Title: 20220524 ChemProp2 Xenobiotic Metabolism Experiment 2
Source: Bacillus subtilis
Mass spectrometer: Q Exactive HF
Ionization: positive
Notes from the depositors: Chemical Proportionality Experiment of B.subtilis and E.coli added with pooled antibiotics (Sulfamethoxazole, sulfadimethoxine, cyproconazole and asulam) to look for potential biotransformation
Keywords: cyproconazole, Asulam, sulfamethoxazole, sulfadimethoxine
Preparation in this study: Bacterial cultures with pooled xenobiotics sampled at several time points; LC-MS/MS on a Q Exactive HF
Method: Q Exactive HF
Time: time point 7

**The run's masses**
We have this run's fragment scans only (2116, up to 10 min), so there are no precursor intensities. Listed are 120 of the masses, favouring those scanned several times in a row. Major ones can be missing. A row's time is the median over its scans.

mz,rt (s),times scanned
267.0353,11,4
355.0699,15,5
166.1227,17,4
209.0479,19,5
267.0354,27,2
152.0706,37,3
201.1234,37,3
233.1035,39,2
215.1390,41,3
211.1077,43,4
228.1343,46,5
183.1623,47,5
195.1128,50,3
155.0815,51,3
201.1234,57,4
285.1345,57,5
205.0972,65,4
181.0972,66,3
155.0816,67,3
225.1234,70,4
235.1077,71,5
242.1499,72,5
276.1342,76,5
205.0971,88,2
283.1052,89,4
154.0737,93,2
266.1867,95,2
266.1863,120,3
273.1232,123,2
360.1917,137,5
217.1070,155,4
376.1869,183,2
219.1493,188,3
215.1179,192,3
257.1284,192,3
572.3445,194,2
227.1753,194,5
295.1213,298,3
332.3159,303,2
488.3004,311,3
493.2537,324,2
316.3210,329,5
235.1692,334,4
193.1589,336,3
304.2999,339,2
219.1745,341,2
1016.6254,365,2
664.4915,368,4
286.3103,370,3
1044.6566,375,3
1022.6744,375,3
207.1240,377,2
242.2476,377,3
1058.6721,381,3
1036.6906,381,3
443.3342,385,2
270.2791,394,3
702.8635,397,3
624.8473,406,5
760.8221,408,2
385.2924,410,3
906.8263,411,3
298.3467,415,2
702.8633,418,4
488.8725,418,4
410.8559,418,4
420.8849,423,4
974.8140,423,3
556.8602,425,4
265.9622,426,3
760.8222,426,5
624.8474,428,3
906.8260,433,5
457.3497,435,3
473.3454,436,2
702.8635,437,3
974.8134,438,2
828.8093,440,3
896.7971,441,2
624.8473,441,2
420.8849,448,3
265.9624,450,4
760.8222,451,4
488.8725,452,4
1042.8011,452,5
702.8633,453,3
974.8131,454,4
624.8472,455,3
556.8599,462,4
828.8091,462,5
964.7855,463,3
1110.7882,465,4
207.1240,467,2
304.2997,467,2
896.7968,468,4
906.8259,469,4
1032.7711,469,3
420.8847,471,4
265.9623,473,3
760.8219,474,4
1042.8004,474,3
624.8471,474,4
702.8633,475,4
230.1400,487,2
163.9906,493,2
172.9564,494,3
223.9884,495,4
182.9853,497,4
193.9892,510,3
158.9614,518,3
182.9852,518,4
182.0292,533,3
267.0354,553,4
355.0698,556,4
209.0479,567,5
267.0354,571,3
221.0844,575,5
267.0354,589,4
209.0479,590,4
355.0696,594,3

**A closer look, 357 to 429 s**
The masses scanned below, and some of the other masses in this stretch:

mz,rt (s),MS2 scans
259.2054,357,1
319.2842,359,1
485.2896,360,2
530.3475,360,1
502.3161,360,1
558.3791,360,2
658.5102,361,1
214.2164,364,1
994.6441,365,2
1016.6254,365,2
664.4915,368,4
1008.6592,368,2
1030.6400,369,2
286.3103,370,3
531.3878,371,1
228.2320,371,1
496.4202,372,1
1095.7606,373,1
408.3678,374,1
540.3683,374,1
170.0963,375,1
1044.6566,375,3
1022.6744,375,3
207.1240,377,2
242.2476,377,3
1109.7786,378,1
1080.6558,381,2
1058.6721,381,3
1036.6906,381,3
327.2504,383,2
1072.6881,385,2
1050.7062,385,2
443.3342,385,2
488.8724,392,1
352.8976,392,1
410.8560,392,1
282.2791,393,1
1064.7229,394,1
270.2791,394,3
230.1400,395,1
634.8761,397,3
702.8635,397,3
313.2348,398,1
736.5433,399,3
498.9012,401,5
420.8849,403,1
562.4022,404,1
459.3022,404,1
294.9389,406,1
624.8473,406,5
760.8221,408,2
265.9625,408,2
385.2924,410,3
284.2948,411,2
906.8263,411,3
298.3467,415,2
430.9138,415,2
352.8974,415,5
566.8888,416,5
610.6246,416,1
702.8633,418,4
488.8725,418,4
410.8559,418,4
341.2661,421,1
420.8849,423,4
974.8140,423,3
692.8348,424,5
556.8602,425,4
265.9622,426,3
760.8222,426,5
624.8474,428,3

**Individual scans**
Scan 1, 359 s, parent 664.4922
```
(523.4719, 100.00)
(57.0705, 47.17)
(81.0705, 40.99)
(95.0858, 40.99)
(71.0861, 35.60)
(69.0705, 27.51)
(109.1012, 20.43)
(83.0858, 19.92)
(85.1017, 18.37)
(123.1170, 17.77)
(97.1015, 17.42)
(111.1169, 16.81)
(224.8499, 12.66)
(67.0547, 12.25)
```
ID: PE 30:0, C35H70NO8P, [M+H]+; phosphatidylethanolamine by its class-specific fragments. Only the total of carbons and double bonds is known.
Peak formulas, by exact mass:
- 57.0705 C4H9+
- 67.0547 C5H7+
- 69.0705 C5H9+
- 71.0861 C5H11+
- 81.0705 C6H9+
- 83.0858 C6H11+
- 85.1017 C6H13+
- 95.0858 C7H11+
- 97.1015 C7H13+
- 109.1012 C8H13+
- 111.1169 C8H15+
- 123.1170 C9H15+
- 523.4719 C33H63O4+

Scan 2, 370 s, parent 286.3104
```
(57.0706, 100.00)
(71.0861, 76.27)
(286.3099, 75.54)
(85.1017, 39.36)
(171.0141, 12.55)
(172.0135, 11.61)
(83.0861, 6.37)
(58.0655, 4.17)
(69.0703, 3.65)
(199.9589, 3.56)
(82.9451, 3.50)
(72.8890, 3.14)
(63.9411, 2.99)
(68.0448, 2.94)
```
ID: The ion is C18H40NO+. Confidence 1.00.
Peak formulas, by exact mass:
- 57.0706 C4H9+
- 58.0655 C3H8N+
- 71.0861 C5H11+
- 83.0861 C6H11+
- 85.1017 C6H13+
- 286.3099 C18H40NO+ precursor

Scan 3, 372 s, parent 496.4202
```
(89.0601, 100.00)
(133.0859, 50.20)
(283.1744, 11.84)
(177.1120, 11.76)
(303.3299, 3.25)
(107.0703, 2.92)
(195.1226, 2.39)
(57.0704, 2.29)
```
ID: Likely formula C26H54O7 ([M+NH4]+, ion C26H58NO7+). Confidence 0.91. Likely class: Organooxygen compounds.
Peak formulas, by exact mass:
- 283.1744 C12H27O7+

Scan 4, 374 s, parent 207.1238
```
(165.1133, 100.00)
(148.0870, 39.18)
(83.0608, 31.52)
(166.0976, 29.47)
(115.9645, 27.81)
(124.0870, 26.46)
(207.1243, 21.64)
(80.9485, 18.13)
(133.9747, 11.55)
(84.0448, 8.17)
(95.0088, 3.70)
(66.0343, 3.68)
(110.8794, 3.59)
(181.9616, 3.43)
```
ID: The ion is C10H15N4O+. Confidence 0.95.
Peak formulas, by exact mass:
- 83.0608 C4H7N2+
- 84.0448 C4H6NO+
- 124.0870 C6H10N3+ (loss of C4H5NO)
- 148.0870 C8H10N3+ (loss of C2H5NO)
- 165.1133 C8H13N4+ (loss of C2H2O)
- 166.0976 C8H12N3O+ (loss of C2H3N)
- 207.1243 C10H15N4O+ precursor

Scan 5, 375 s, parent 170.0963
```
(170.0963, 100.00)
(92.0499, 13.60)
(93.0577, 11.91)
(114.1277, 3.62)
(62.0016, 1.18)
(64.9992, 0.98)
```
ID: The ion is C12H12N+. Confidence 1.00. Likely class: Benzene and substituted derivatives.
Peak formulas, by exact mass:
- 92.0499 C6H6N+ (loss of C6H6)
- 93.0577 C6H7N+•
- 170.0963 C12H12N+ precursor

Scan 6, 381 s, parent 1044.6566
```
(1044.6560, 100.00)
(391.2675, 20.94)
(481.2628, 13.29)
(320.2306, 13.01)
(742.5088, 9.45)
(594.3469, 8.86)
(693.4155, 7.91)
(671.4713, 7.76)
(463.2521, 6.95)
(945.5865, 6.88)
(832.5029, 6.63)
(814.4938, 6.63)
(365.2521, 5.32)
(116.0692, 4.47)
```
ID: Likely formula C52H91N7O13 ([M+Na]+, ion C52H91N7NaO13+). Confidence 0.99. Likely class: Peptidomimetics.
Peak formulas, by exact mass:
- 945.5865 C47H82N6NaO12+ (loss of C5H9NO)
- 1044.6560 C52H91N7NaO13+ precursor

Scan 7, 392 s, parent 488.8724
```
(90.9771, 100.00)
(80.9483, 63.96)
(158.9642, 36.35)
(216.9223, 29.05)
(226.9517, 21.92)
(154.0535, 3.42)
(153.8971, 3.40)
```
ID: Likely inorganic or metal-containing ion. Confidence 0.80.

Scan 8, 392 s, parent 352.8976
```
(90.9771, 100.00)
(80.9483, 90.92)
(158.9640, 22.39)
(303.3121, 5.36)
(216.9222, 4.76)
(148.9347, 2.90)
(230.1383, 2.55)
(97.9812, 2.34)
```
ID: Likely inorganic or metal-containing ion. Confidence 0.80.

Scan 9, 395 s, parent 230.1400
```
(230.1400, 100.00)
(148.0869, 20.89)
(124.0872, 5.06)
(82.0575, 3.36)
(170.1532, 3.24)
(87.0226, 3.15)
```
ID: Likely formula C12H15N5 ([M+H]+, ion C12H16N5+). Confidence 0.85.
Peak formulas, by exact mass:
- 124.0872 C6H10N3+
- 148.0869 C8H10N3+ (loss of C4H6N2)
- 230.1400 C12H16N5+ precursor

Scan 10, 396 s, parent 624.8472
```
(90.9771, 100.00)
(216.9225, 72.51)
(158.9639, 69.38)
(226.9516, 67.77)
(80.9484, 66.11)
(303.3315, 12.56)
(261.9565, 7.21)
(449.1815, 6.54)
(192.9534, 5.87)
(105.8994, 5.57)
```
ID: Likely inorganic or metal-containing ion. Confidence 0.80.

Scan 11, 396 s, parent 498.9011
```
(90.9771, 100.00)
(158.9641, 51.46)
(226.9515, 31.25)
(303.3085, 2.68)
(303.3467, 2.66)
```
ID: Likely salt cluster ion. Confidence 0.96.

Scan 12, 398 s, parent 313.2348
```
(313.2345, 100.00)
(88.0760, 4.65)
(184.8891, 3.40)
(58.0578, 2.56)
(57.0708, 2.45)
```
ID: The ion is C16H34NaO4+. Another ion of the same compound would help confirm this.

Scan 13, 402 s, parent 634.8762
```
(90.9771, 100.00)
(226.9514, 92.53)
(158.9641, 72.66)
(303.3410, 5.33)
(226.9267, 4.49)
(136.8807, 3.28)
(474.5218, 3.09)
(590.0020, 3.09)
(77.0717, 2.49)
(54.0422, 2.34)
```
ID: Likely salt cluster ion. Confidence 0.80.

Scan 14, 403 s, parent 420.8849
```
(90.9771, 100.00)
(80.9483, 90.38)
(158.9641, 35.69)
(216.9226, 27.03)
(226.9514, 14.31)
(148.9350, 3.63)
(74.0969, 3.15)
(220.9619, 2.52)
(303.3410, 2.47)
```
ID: Likely inorganic or metal-containing ion. Confidence 0.80.

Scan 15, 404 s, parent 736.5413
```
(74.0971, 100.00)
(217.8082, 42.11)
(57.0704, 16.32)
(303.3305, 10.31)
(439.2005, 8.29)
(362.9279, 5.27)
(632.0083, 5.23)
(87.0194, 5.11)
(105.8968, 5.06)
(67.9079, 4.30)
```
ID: Small ions: 74.0971 C4H12N+, 57.0704 C4H9+.

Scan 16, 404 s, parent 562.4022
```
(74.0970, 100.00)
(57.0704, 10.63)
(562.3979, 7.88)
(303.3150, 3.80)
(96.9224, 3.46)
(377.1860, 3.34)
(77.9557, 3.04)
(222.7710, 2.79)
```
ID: Small ions: 74.0970 C4H12N+, 57.0704 C4H9+.

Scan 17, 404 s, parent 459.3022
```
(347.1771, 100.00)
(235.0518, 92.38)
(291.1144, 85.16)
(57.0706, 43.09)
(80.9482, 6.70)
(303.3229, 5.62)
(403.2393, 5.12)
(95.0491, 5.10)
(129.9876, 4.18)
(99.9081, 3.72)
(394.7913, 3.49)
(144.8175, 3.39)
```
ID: Likely formula C28H43O3P ([M+H]+, ion C28H44O3P+). Confidence 0.88. Likely class: Benzene and substituted derivatives.
Peak formulas, by exact mass:
- 57.0706 C4H9+
- 235.0518 C12H12O3P+
- 291.1144 C16H20O3P+
- 347.1771 C20H28O3P+
- 403.2393 C24H36O3P+ (loss of C4H8)
Ranked candidates for C28H43O3P [M+H]+:
- bis(2,4-ditert-butylphenyl) hydrogen phosphite, CC(C)(C)c1ccc(OP(O)Oc2ccc(C(C)(C)C)cc2C(C)(C)C)c(C(C)(C)C)c1 0.49
- bis(3,5-ditert-butylphenyl) hydrogen phosphite, CC(C)(C)c1cc(OP(O)Oc2cc(C(C)(C)C)cc(C(C)(C)C)c2)cc(C(C)(C)C)c1 0.03
- bis(3,4-ditert-butylphenyl) hydrogen phosphite, CC(C)(C)c1ccc(OP(O)Oc2ccc(C(C)(C)C)c(C(C)(C)C)c2)cc1C(C)(C)C 0.03
- none of these 0.45

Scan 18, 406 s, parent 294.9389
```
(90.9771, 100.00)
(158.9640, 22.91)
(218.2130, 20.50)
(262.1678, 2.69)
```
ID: Likely salt cluster ion. Confidence 0.65.

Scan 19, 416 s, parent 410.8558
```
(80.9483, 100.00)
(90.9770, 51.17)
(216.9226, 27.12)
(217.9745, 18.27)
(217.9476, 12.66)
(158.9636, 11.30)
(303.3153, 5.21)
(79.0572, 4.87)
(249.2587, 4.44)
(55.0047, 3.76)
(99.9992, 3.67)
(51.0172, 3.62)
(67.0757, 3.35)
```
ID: Likely inorganic or metal-containing ion. Confidence 0.80.

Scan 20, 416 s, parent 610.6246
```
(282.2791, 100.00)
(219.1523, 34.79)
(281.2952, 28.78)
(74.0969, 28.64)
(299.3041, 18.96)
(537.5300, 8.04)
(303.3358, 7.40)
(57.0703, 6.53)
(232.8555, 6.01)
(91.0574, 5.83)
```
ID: Small ions: 74.0969 C4H12N+, 57.0703 C4H9+.

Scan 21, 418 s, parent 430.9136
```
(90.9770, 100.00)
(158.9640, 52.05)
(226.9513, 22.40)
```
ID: Likely salt cluster ion. Confidence 0.84.

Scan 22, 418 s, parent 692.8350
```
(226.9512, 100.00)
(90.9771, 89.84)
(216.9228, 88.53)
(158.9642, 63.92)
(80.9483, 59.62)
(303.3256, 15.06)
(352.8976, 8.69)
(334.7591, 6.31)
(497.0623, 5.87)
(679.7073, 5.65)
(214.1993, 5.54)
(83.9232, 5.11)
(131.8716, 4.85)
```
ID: Likely inorganic or metal-containing ion. Confidence 0.80.

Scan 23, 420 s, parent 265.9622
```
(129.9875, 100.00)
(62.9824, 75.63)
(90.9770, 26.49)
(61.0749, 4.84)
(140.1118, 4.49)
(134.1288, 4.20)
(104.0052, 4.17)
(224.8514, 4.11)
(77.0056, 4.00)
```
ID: Likely inorganic or metal-containing ion. Confidence 0.80.

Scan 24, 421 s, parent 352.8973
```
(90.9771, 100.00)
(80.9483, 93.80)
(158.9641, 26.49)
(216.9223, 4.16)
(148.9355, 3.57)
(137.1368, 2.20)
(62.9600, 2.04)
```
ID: Likely inorganic or metal-containing ion. Confidence 0.80.

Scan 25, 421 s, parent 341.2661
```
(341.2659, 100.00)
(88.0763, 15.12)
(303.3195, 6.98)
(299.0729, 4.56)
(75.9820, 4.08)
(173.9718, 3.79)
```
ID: The ion is C18H38NaO4+. Another ion of the same compound would help confirm this.

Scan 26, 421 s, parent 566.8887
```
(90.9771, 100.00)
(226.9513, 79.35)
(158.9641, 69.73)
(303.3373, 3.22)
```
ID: Likely salt cluster ion. Confidence 0.80.

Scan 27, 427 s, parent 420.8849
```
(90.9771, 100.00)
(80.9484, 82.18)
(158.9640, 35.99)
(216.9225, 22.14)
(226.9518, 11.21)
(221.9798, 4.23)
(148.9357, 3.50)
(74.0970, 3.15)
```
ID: Likely inorganic or metal-containing ion. Confidence 0.80.

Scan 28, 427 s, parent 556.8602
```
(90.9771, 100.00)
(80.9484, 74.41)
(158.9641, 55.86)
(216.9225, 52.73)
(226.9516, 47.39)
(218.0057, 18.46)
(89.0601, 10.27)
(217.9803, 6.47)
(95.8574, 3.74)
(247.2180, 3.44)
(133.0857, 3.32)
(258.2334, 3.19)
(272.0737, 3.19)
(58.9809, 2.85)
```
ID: Likely inorganic or metal-containing ion. Confidence 0.80.

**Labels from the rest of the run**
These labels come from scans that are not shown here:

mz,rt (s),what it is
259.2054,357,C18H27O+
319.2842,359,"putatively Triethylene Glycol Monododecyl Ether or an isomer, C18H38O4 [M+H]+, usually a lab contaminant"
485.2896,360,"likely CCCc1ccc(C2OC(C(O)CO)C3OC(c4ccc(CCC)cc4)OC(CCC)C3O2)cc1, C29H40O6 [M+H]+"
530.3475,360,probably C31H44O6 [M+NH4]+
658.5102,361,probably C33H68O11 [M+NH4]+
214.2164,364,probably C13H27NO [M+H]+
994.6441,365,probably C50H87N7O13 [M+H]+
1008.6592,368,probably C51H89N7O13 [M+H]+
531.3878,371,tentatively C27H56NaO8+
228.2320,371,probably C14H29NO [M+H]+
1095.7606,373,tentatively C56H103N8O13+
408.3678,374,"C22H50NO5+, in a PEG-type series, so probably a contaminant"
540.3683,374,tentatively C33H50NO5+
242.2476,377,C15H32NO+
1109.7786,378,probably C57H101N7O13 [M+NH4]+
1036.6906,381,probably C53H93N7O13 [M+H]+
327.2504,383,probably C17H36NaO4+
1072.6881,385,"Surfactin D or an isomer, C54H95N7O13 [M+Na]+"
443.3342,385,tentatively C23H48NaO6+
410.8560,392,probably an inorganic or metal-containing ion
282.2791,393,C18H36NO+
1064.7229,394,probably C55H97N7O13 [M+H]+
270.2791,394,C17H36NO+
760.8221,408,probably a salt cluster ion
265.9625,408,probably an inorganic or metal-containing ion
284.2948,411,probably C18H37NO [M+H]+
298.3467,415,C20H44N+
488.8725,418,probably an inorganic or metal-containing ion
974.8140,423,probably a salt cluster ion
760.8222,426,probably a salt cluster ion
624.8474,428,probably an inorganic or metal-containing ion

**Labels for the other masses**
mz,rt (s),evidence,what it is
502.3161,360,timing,probably [M+NH4]+ of the molecule that gives 485.2896 (C29H40O6)
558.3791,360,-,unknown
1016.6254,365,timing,probably [M+Na]+ of the molecule that gives 994.6441 (C50H87N7O13)
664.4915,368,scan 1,"PE 30:0, C35H70NO8P [M+H]+"
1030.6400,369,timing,probably [M+Na]+ of the molecule that gives 1008.6592 (C51H89N7O13)
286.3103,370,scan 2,C18H40NO+
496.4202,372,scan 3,"probably C26H54O7 [M+NH4]+, in a PEG-type series, so probably a contaminant"
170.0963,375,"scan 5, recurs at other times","C12H12N+ (perhaps background, or a peak's tail)"
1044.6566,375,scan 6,probably C52H91N7O13 [M+Na]+
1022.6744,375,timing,probably [M+H]+ of the molecule that gives 1044.6566 (C52H91N7O13)
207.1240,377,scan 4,C10H15N4O+
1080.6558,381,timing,probably [M+2Na-H]+ of the molecule that gives 1036.6906 (C53H93N7O13)
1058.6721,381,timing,probably [M+Na]+ of the molecule that gives 1036.6906 (C53H93N7O13)
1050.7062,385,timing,probably [M+H]+ of the molecule that gives 1072.6881 (Surfactin D or an isomer)
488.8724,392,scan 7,probably an inorganic or metal-containing ion
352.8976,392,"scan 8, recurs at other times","probably an inorganic or metal-containing ion (perhaps background, or a peak's tail)"
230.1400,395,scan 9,probably C12H15N5 [M+H]+
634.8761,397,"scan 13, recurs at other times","probably a salt cluster ion (perhaps background, or a peak's tail)"
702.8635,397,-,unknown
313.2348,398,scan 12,probably C16H34NaO4+
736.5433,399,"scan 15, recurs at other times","unknown (perhaps background, or a peak's tail)"
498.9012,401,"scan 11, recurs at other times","probably a salt cluster ion (perhaps background, or a peak's tail)"
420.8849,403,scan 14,probably an inorganic or metal-containing ion
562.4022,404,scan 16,unknown
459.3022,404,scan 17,probably C28H43O3P [M+H]+
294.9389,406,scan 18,probably a salt cluster ion
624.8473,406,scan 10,probably an inorganic or metal-containing ion
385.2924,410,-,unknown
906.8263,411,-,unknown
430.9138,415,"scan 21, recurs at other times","probably a salt cluster ion (perhaps background, or a peak's tail)"
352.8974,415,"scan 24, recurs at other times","probably an inorganic or metal-containing ion (perhaps background, or a peak's tail)"
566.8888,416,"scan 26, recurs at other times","probably a salt cluster ion (perhaps background, or a peak's tail)"
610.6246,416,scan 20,unknown
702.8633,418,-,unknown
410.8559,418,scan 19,probably an inorganic or metal-containing ion
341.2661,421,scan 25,probably C18H38NaO4+
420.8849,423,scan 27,probably an inorganic or metal-containing ion
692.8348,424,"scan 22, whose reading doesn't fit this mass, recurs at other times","unknown (perhaps background, or a peak's tail)"
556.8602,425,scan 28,probably an inorganic or metal-containing ion
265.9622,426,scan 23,probably an inorganic or metal-containing ion

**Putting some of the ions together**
- At 360 s, 2 masses probably come from one molecule, likely CCCc1ccc(C2OC(C(O)CO)C3OC(c4ccc(CCC)cc4)OC(CCC)C3O2)cc1 (C29H40O6): 485.2896 [M+H]+ and 502.3161 [M+NH4]+.
- At 365 s, 2 masses probably come from one molecule, C50H87N7O13: 994.6441 [M+H]+ and 1016.6254 [M+Na]+.
- At 368 s, 2 masses probably come from one molecule, C51H89N7O13: 1008.6592 [M+H]+ and 1030.6400 [M+Na]+.
- At 375 s, 2 masses probably come from one molecule, C52H91N7O13: 1044.6566 [M+Na]+ and 1022.6744 [M+H]+.
- At 381 s, 3 masses probably come from one molecule, C53H93N7O13: 1036.6906 [M+H]+, 1058.6721 [M+Na]+ and 1080.6558 [M+2Na-H]+.
- At 385 s, 2 masses probably come from one molecule, Surfactin D or an isomer (C54H95N7O13): 1072.6881 [M+Na]+ and 1050.7062 [M+H]+.